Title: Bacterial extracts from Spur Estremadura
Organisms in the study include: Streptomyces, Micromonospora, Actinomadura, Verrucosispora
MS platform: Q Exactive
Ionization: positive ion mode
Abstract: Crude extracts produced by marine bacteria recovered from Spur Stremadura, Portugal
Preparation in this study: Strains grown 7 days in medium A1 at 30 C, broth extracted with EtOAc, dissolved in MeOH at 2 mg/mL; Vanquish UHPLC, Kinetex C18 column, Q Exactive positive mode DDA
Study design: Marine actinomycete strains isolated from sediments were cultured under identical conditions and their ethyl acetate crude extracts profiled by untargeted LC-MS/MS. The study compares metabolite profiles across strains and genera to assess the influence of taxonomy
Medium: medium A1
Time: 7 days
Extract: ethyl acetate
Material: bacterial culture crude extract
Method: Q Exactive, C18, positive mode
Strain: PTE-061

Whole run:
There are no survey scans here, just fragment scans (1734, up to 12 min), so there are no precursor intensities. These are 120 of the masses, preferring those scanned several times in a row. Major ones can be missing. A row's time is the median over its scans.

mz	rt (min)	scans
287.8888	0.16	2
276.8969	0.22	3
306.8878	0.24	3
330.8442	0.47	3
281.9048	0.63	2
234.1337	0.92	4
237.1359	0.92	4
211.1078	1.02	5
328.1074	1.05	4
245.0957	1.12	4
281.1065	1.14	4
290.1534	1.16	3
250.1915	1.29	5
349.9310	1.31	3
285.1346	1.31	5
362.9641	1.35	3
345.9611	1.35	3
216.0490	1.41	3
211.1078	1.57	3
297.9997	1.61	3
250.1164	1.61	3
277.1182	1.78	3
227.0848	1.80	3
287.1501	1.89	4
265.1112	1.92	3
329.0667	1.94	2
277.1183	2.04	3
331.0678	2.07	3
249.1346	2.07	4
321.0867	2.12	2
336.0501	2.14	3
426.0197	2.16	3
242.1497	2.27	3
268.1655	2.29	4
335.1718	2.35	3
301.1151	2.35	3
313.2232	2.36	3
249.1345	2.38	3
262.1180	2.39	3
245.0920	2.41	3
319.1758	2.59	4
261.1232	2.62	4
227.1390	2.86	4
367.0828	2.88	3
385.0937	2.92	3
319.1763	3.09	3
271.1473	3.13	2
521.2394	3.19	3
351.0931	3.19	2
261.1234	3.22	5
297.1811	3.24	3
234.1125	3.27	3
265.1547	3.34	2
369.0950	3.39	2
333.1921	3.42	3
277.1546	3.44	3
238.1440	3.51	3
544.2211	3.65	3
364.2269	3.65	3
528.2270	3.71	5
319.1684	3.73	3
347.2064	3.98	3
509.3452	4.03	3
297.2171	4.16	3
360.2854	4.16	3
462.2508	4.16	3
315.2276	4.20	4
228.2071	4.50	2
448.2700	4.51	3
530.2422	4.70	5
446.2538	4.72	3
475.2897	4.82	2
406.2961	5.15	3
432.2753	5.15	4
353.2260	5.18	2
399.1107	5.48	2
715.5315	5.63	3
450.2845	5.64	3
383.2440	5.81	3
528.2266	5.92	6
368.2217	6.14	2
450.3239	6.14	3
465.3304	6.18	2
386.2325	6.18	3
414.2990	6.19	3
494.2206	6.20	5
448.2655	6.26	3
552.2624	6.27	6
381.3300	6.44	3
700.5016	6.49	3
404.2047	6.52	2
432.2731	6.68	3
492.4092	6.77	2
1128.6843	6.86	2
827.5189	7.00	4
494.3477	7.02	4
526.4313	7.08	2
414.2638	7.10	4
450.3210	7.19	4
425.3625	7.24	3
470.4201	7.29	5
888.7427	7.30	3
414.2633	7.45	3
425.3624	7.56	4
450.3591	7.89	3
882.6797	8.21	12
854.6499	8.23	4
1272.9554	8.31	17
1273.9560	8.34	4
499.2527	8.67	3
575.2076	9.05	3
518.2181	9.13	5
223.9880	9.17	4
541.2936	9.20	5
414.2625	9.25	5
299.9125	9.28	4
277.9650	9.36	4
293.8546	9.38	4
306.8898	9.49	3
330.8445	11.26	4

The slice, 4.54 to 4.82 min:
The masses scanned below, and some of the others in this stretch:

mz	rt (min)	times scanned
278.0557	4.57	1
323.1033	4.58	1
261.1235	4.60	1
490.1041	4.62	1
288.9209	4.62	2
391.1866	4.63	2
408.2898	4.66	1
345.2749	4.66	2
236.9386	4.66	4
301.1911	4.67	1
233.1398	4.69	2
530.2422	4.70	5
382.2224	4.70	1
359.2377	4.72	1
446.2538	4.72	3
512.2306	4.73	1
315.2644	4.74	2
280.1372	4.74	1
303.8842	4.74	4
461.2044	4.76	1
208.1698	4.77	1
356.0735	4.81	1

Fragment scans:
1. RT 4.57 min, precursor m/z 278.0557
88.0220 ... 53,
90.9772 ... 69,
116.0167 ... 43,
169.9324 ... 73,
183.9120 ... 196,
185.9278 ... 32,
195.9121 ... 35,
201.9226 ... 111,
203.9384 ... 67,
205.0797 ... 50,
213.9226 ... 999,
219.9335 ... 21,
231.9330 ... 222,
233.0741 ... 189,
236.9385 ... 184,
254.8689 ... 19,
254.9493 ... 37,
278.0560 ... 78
Likely inorganic or metal-containing ion. (p = 0.65)

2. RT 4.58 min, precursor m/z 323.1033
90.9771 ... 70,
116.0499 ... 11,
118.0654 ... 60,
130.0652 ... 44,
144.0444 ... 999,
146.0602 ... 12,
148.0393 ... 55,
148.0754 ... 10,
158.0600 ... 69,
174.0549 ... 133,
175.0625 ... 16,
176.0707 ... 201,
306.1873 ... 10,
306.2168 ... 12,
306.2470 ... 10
The ion is C18H15N2O4+. (p = 0.97).
Annotated peaks: m/z 118.0654 C8H8N+; m/z 130.0652 C9H8N+; m/z 144.0444 C9H6NO+; m/z 148.0393 C8H6NO2+; m/z 158.0600 C10H8NO+; m/z 174.0549 C10H8NO2+; m/z 176.0707 C10H10NO2+

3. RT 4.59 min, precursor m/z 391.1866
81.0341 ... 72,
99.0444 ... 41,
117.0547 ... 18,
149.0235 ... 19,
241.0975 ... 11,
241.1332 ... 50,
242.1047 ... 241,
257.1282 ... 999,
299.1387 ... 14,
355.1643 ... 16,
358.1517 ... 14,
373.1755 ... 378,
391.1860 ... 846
The ion is C20H27N2O6+. (p = 1.00).
Annotated peaks: m/z 81.0341 C5H5O+; m/z 99.0444 C5H7O2+; m/z 241.1332 C15H17N2O+; m/z 242.1047 C14H14N2O2+•; m/z 257.1282 C15H17N2O2+; m/z 373.1755 C20H25N2O5+; m/z 391.1860 C20H27N2O6+ precursor

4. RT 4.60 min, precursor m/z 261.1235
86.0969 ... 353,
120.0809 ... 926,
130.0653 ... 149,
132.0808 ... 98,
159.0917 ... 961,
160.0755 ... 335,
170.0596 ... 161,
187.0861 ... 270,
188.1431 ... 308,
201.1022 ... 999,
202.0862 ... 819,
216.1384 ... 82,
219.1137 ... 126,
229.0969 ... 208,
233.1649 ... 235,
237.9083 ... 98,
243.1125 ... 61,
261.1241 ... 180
Tentatively methyl (2S)-2-acetamido-3-(1H-indol-3-yl)propanoate, COC(=O)C(Cc1c[nH]c2ccccc12)NC(C)=O (C14H16N2O3, [M+H]+). (p = 0.63). Class: Carboxylic acids and derivatives.
Annotated peaks: m/z 86.0969 C5H12N+; m/z 120.0809 C8H10N+; m/z 130.0653 C9H8N+; m/z 132.0808 C9H10N+; m/z 159.0917 C10H11N2+; m/z 160.0755 C10H10NO+; m/z 170.0596 C11H8NO+; m/z 187.0861 C11H11N2O+; m/z 201.1022 C12H13N2O+; m/z 202.0862 C12H12NO2+; m/z 219.1137 C12H15N2O2+; m/z 229.0969 C13H13N2O2+; m/z 243.1125 C14H15N2O2+; m/z 261.1241 C14H17N2O3+ precursor
Ranked candidates for C14H16N2O3 [M+H]+: methyl (2S)-2-acetamido-3-(1H-indol-3-yl)propanoate, COC(=O)C(Cc1c[nH]c2ccccc12)NC(C)=O 0.63; N-acetyl-N-[2-(5-hydroxy-1H-indol-3-yl)ethyl]acetamide, CC(=O)N(CCc1c[nH]c2ccc(O)cc12)C(C)=O 0.06; something else 0.31

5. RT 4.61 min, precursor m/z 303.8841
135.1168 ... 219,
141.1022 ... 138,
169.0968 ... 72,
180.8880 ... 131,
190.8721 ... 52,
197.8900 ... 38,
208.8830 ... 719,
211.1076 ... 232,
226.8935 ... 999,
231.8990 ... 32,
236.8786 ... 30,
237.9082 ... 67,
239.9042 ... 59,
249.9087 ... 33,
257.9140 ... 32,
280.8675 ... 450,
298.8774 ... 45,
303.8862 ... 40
Likely inorganic or metal-containing ion. (p = 0.80)

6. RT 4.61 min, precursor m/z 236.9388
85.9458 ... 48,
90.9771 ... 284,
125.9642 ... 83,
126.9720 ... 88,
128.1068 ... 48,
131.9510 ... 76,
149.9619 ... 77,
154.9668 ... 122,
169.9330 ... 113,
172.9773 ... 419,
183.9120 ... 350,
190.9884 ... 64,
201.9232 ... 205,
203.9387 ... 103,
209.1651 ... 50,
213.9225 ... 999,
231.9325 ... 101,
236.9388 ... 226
Likely inorganic or metal-containing ion. (p = 0.80)

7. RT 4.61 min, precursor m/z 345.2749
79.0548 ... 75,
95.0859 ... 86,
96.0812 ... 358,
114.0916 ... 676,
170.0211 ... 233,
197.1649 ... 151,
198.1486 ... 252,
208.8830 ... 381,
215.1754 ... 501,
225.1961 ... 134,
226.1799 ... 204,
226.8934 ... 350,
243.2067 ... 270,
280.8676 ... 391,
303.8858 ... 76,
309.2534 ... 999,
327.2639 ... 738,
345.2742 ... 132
C18H37N2O4+; most likely C18H36N2O4 as [M+H]+. No structure assigned. (p = 0.97).
Annotated peaks: m/z 79.0548 C6H7+; m/z 95.0859 C7H11+; m/z 96.0812 C6H10N+; m/z 114.0916 C6H12NO+; m/z 197.1649 C11H21N2O+; m/z 198.1486 C11H20NO2+; m/z 215.1754 C11H23N2O2+; m/z 225.1961 C13H25N2O+; m/z 226.1799 C13H24NO2+; m/z 243.2067 C13H27N2O2+; m/z 309.2534 C18H33N2O2+; m/z 327.2639 C18H35N2O3+; m/z 345.2742 C18H37N2O4+ precursor

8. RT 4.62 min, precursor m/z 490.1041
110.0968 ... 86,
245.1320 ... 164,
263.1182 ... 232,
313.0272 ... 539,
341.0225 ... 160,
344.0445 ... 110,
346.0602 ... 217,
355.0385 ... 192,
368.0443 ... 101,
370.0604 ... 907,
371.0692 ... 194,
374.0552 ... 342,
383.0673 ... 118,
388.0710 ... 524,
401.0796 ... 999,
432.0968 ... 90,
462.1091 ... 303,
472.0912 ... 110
Neutral losses: CO to 462.1091. Fragments with one fitting formula: 110.0968 C7H12N+.

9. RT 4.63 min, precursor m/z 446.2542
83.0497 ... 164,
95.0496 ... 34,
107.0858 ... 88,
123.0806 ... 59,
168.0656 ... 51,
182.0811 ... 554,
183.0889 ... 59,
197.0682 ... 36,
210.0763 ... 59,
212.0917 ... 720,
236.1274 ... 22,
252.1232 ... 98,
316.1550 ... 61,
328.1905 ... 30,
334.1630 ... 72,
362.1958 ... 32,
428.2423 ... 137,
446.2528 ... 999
The ion is C25H36NO6+. (p = 1.00).
Annotated peaks: m/z 83.0497 C5H7O+; m/z 95.0496 C6H7O+; m/z 107.0858 C8H11+; m/z 123.0806 C8H11O+; m/z 168.0656 C8H10NO3+; m/z 182.0811 C9H12NO3+; m/z 210.0763 C10H12NO4+; m/z 212.0917 C10H14NO4+; m/z 252.1232 C13H18NO4+; m/z 316.1550 C18H22NO4+; m/z 328.1905 C20H26NO3+; m/z 362.1958 C20H28NO5+; m/z 428.2423 C25H34NO5+; m/z 446.2528 C25H36NO6+ precursor

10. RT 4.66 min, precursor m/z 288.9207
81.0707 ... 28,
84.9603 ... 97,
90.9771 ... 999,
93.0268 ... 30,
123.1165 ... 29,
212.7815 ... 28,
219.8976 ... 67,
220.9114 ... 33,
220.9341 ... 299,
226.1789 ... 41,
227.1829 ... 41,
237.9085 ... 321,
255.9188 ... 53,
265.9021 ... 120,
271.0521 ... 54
Likely inorganic or metal-containing ion. (p = 0.80)

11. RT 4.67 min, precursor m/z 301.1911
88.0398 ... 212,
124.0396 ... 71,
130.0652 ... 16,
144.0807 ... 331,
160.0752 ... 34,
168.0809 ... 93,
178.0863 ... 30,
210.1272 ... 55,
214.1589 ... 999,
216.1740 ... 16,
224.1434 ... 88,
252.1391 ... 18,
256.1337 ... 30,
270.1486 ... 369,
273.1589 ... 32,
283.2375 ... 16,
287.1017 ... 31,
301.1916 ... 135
C18H25N2O2+; most likely C18H24N2O2 as [M+H]+. No structure assigned. (p = 0.82).
Annotated peaks: m/z 88.0398 C3H6NO2+; m/z 124.0396 C6H6NO2+; m/z 144.0807 C10H10N+; m/z 168.0809 C12H10N+; m/z 210.1272 C15H16N+; m/z 214.1589 C15H20N+; m/z 224.1434 C16H18N+; m/z 270.1486 C17H20NO2+; m/z 301.1916 C18H25N2O2+ precursor
Ranked candidates for C18H24N2O2 [M+H]+: CCCCCC1c2[nH]c3ccccc3c2CC(C(=O)O)N1C (in silico) 0.20; CCC=CCCCNC(Cc1c[nH]c2ccccc12)C(=O)O 0.03; something else 0.77

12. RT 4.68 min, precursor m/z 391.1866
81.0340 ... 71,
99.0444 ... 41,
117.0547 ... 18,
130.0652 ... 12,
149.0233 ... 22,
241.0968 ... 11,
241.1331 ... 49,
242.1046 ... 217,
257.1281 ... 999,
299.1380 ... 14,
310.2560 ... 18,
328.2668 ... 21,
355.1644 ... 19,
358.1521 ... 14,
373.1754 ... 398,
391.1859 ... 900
The ion is C20H27N2O6+. (p = 1.00).
Annotated peaks: m/z 81.0340 C5H5O+; m/z 99.0444 C5H7O2+; m/z 241.1331 C15H17N2O+; m/z 242.1046 C14H14N2O2+•; m/z 257.1281 C15H17N2O2+; m/z 373.1754 C20H25N2O5+; m/z 391.1859 C20H27N2O6+ precursor

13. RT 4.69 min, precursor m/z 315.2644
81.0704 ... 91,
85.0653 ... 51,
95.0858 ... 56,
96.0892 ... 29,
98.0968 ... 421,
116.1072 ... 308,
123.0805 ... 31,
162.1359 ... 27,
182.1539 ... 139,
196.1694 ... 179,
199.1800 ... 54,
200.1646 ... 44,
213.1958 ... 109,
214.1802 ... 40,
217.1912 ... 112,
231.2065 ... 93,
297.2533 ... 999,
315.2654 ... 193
C17H35N2O3+; most likely C17H34N2O3 as [M+H]+. No structure assigned. (p = 0.86).
Annotated peaks: m/z 81.0704 C6H9+; m/z 85.0653 C5H9O+; m/z 95.0858 C7H11+; m/z 98.0968 C6H12N+; m/z 116.1072 C6H14NO+; m/z 182.1539 C11H20NO+; m/z 196.1694 C12H22NO+; m/z 199.1800 C11H23N2O+; m/z 200.1646 C11H22NO2+; m/z 213.1958 C12H25N2O+; m/z 214.1802 C12H24NO2+; m/z 217.1912 C11H25N2O2+; m/z 231.2065 C12H27N2O2+; m/z 297.2533 C17H33N2O2+; m/z 315.2654 C17H35N2O3+ precursor

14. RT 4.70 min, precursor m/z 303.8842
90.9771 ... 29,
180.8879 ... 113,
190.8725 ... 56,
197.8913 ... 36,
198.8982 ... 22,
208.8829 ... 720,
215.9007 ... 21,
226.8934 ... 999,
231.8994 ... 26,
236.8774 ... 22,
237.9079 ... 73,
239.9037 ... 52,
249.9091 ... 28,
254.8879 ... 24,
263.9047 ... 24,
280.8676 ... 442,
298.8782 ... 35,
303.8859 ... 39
Likely inorganic or metal-containing ion. (p = 0.80)

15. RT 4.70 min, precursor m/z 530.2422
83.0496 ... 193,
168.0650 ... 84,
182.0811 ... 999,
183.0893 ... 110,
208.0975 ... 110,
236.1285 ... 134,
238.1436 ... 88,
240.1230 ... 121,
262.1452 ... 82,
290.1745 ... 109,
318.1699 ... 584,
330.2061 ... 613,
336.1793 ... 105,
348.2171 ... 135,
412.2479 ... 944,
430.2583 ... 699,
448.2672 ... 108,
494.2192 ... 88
Formula candidates: C25H40NO9S+, score 0.71. If C25H40NO9S+: assigned ions: 494.2192 C25H36NO7S+, 430.2583 C25H36NO5+, 348.2171 C20H30NO4+, 336.1793 C22H26NS+, 330.2061 C20H28NO3+, 318.1699 C18H24NO4+, 290.1745 C17H24NO3+, 240.1230 C12H18NO4+, 238.1436 C13H20NO3+, 236.1285 C13H18NO3+, 208.0975 C11H14NO3+, 182.0811 C9H12NO3+, 168.0650 C8H10NO3+, 83.0496 C5H7O+.

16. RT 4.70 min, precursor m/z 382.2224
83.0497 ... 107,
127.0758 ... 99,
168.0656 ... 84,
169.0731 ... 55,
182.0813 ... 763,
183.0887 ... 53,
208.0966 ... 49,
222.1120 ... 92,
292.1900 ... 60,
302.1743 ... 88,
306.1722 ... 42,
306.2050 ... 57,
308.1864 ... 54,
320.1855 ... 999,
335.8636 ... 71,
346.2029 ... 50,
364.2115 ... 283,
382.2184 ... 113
The ion is C20H32NO6+. (p = 0.99).
Annotated peaks: m/z 83.0497 C5H7O+; m/z 127.0758 C7H11O2+; m/z 168.0656 C8H10NO3+; m/z 182.0813 C9H12NO3+; m/z 208.0966 C11H14NO3+; m/z 222.1120 C12H16NO3+; m/z 292.1900 C17H26NO3+; m/z 302.1743 C18H24NO3+; m/z 308.1864 C17H26NO4+; m/z 320.1855 C18H26NO4+; m/z 346.2029 C20H28NO4+; m/z 364.2115 C20H30NO5+; m/z 382.2184 C20H32NO6+ precursor

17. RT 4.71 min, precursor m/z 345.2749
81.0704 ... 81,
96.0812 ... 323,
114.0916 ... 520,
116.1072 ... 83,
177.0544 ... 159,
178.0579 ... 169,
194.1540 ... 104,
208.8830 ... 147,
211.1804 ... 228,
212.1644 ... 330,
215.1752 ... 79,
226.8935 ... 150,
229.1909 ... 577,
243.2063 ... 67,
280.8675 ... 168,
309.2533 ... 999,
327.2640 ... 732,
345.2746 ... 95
C18H37N2O4+; most likely C18H36N2O4 as [M+H]+. No structure assigned. (p = 0.94).
Annotated peaks: m/z 81.0704 C6H9+; m/z 96.0812 C6H10N+; m/z 114.0916 C6H12NO+; m/z 116.1072 C6H14NO+; m/z 211.1804 C12H23N2O+; m/z 212.1644 C12H22NO2+; m/z 215.1752 C11H23N2O2+; m/z 229.1909 C12H25N2O2+; m/z 243.2063 C13H27N2O2+; m/z 309.2533 C18H33N2O2+; m/z 327.2640 C18H35N2O3+; m/z 345.2746 C18H37N2O4+ precursor

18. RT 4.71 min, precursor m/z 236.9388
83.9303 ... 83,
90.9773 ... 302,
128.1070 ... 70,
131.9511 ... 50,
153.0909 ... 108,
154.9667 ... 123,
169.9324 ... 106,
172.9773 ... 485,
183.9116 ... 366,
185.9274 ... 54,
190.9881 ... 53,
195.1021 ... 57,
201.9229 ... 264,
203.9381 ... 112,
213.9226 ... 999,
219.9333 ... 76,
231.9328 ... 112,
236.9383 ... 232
Likely inorganic or metal-containing ion. (p = 0.80)

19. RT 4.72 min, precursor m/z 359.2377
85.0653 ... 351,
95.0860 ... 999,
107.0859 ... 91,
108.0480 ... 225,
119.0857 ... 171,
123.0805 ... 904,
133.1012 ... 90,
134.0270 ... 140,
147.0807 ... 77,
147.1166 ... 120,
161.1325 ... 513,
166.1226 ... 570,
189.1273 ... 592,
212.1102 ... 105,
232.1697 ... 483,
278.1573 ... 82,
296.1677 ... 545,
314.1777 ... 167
Formula candidates: C26H31O+, score 0.33. Fragments with one fitting formula: 166.1226 C10H16NO+, 161.1325 C12H17+, 147.1166 C11H15+, 133.1012 C10H13+, 123.0805 C8H11O+, 119.0857 C9H11+, 107.0859 C8H11+, 95.0860 C7H11+, 85.0653 C5H9O+.

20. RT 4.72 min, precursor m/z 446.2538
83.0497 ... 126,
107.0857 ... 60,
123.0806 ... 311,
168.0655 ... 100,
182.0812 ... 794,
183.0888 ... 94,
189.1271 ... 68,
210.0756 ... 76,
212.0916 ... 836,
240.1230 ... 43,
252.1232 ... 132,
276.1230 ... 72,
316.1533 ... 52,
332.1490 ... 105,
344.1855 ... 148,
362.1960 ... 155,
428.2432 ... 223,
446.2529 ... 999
The ion is C25H36NO6+. (p = 1.00).
Annotated peaks: m/z 83.0497 C5H7O+; m/z 107.0857 C8H11+; m/z 123.0806 C8H11O+; m/z 168.0655 C8H10NO3+; m/z 182.0812 C9H12NO3+; m/z 183.0888 C9H13NO3+•; m/z 189.1271 C13H17O+; m/z 210.0756 C10H12NO4+; m/z 212.0916 C10H14NO4+; m/z 240.1230 C12H18NO4+; m/z 252.1232 C13H18NO4+; m/z 276.1230 C15H18NO4+; m/z 316.1533 C18H22NO4+; m/z 332.1490 C18H22NO5+; m/z 344.1855 C20H26NO4+; m/z 362.1960 C20H28NO5+; m/z 428.2432 C25H34NO5+; m/z 446.2529 C25H36NO6+ precursor

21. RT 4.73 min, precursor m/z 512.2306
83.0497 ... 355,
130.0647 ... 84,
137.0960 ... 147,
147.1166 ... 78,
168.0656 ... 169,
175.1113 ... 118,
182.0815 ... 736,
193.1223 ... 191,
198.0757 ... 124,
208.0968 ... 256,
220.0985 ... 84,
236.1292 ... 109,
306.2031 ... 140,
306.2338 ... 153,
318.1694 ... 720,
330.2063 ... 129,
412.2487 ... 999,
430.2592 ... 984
Formula candidates: C25H38NO8S+, score 0.27. Fragments with one fitting formula: 168.0656 C8H10NO3+, 147.1166 C11H15+, 137.0960 C9H13O+, 130.0647 C9H8N+, 83.0497 C5H7O+.

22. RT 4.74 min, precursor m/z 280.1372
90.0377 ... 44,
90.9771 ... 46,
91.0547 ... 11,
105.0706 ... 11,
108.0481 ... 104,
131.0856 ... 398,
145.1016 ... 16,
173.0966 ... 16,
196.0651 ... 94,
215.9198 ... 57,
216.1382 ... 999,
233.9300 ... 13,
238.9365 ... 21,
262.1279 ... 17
C15H22NO2S+; most likely C15H21NO2S as [M+H]+. No structure assigned. (p = 0.78).
Annotated peaks: m/z 90.0377 C3H8NS+; m/z 108.0481 C3H10NOS+; m/z 131.0856 C10H11+; m/z 216.1382 C14H18NO+

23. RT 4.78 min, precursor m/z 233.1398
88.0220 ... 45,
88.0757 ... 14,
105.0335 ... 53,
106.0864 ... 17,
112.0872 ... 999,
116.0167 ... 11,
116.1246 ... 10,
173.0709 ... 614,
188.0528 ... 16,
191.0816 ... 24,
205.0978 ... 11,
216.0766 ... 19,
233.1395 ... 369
Tentative composition C12H17N4O+. (p = 0.61).
Annotated peaks: m/z 105.0335 C7H5O+; m/z 112.0872 C5H10N3+; m/z 173.0709 C10H9N2O+; m/z 233.1395 C12H17N4O+ precursor

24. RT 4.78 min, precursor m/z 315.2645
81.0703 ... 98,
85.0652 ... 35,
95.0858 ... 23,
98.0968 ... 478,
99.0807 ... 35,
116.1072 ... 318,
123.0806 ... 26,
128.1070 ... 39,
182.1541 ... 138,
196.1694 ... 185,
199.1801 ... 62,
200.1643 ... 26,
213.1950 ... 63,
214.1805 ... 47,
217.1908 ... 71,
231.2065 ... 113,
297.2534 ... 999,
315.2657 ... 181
C17H35N2O3+; most likely C17H34N2O3 as [M+H]+. No structure assigned. (p = 0.87).
Annotated peaks: m/z 81.0703 C6H9+; m/z 98.0968 C6H12N+; m/z 116.1072 C6H14NO+; m/z 182.1541 C11H20NO+; m/z 196.1694 C12H22NO+; m/z 199.1801 C11H23N2O+; m/z 214.1805 C12H24NO2+; m/z 217.1908 C11H25N2O2+; m/z 231.2065 C12H27N2O2+; m/z 297.2534 C17H33N2O2+; m/z 315.2657 C17H35N2O3+ precursor

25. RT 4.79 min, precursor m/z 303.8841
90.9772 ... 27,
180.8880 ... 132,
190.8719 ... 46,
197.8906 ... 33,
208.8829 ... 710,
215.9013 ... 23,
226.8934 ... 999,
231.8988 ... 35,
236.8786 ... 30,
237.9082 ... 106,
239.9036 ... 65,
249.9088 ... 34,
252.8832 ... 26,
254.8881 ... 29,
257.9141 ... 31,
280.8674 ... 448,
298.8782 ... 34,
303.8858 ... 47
Likely inorganic or metal-containing ion. (p = 0.80)

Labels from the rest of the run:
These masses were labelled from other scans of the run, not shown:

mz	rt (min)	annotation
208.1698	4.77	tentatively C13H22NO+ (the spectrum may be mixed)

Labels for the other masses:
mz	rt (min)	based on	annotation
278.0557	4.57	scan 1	probably an inorganic or metal-containing ion
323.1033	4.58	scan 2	C18H15N2O4+
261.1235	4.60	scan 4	tentatively methyl (2S)-2-acetamido-3-(1H-indol-3-yl)propanoate, C14H16N2O3 [M+H]+
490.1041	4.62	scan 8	unknown
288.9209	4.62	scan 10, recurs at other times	probably an inorganic or metal-containing ion (perhaps background, or a peak's tail)
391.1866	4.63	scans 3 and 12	C20H27N2O6+
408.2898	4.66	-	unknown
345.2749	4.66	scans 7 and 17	probably C18H36N2O4 [M+H]+
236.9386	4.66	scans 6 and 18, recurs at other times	probably an inorganic or metal-containing ion (perhaps background, or a peak's tail)
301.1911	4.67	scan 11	probably C18H24N2O2 [M+H]+
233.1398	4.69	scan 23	tentatively C12H17N4O+
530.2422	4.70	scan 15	unknown
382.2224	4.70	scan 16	C20H32NO6+
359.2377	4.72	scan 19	unknown
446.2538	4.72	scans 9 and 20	C25H36NO6+
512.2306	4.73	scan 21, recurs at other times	unknown (perhaps background, or a peak's tail)
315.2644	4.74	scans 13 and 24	probably C17H34N2O3 [M+H]+
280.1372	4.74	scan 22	probably C15H21NO2S [M+H]+
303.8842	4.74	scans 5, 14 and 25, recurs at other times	probably an inorganic or metal-containing ion (perhaps background, or a peak's tail)
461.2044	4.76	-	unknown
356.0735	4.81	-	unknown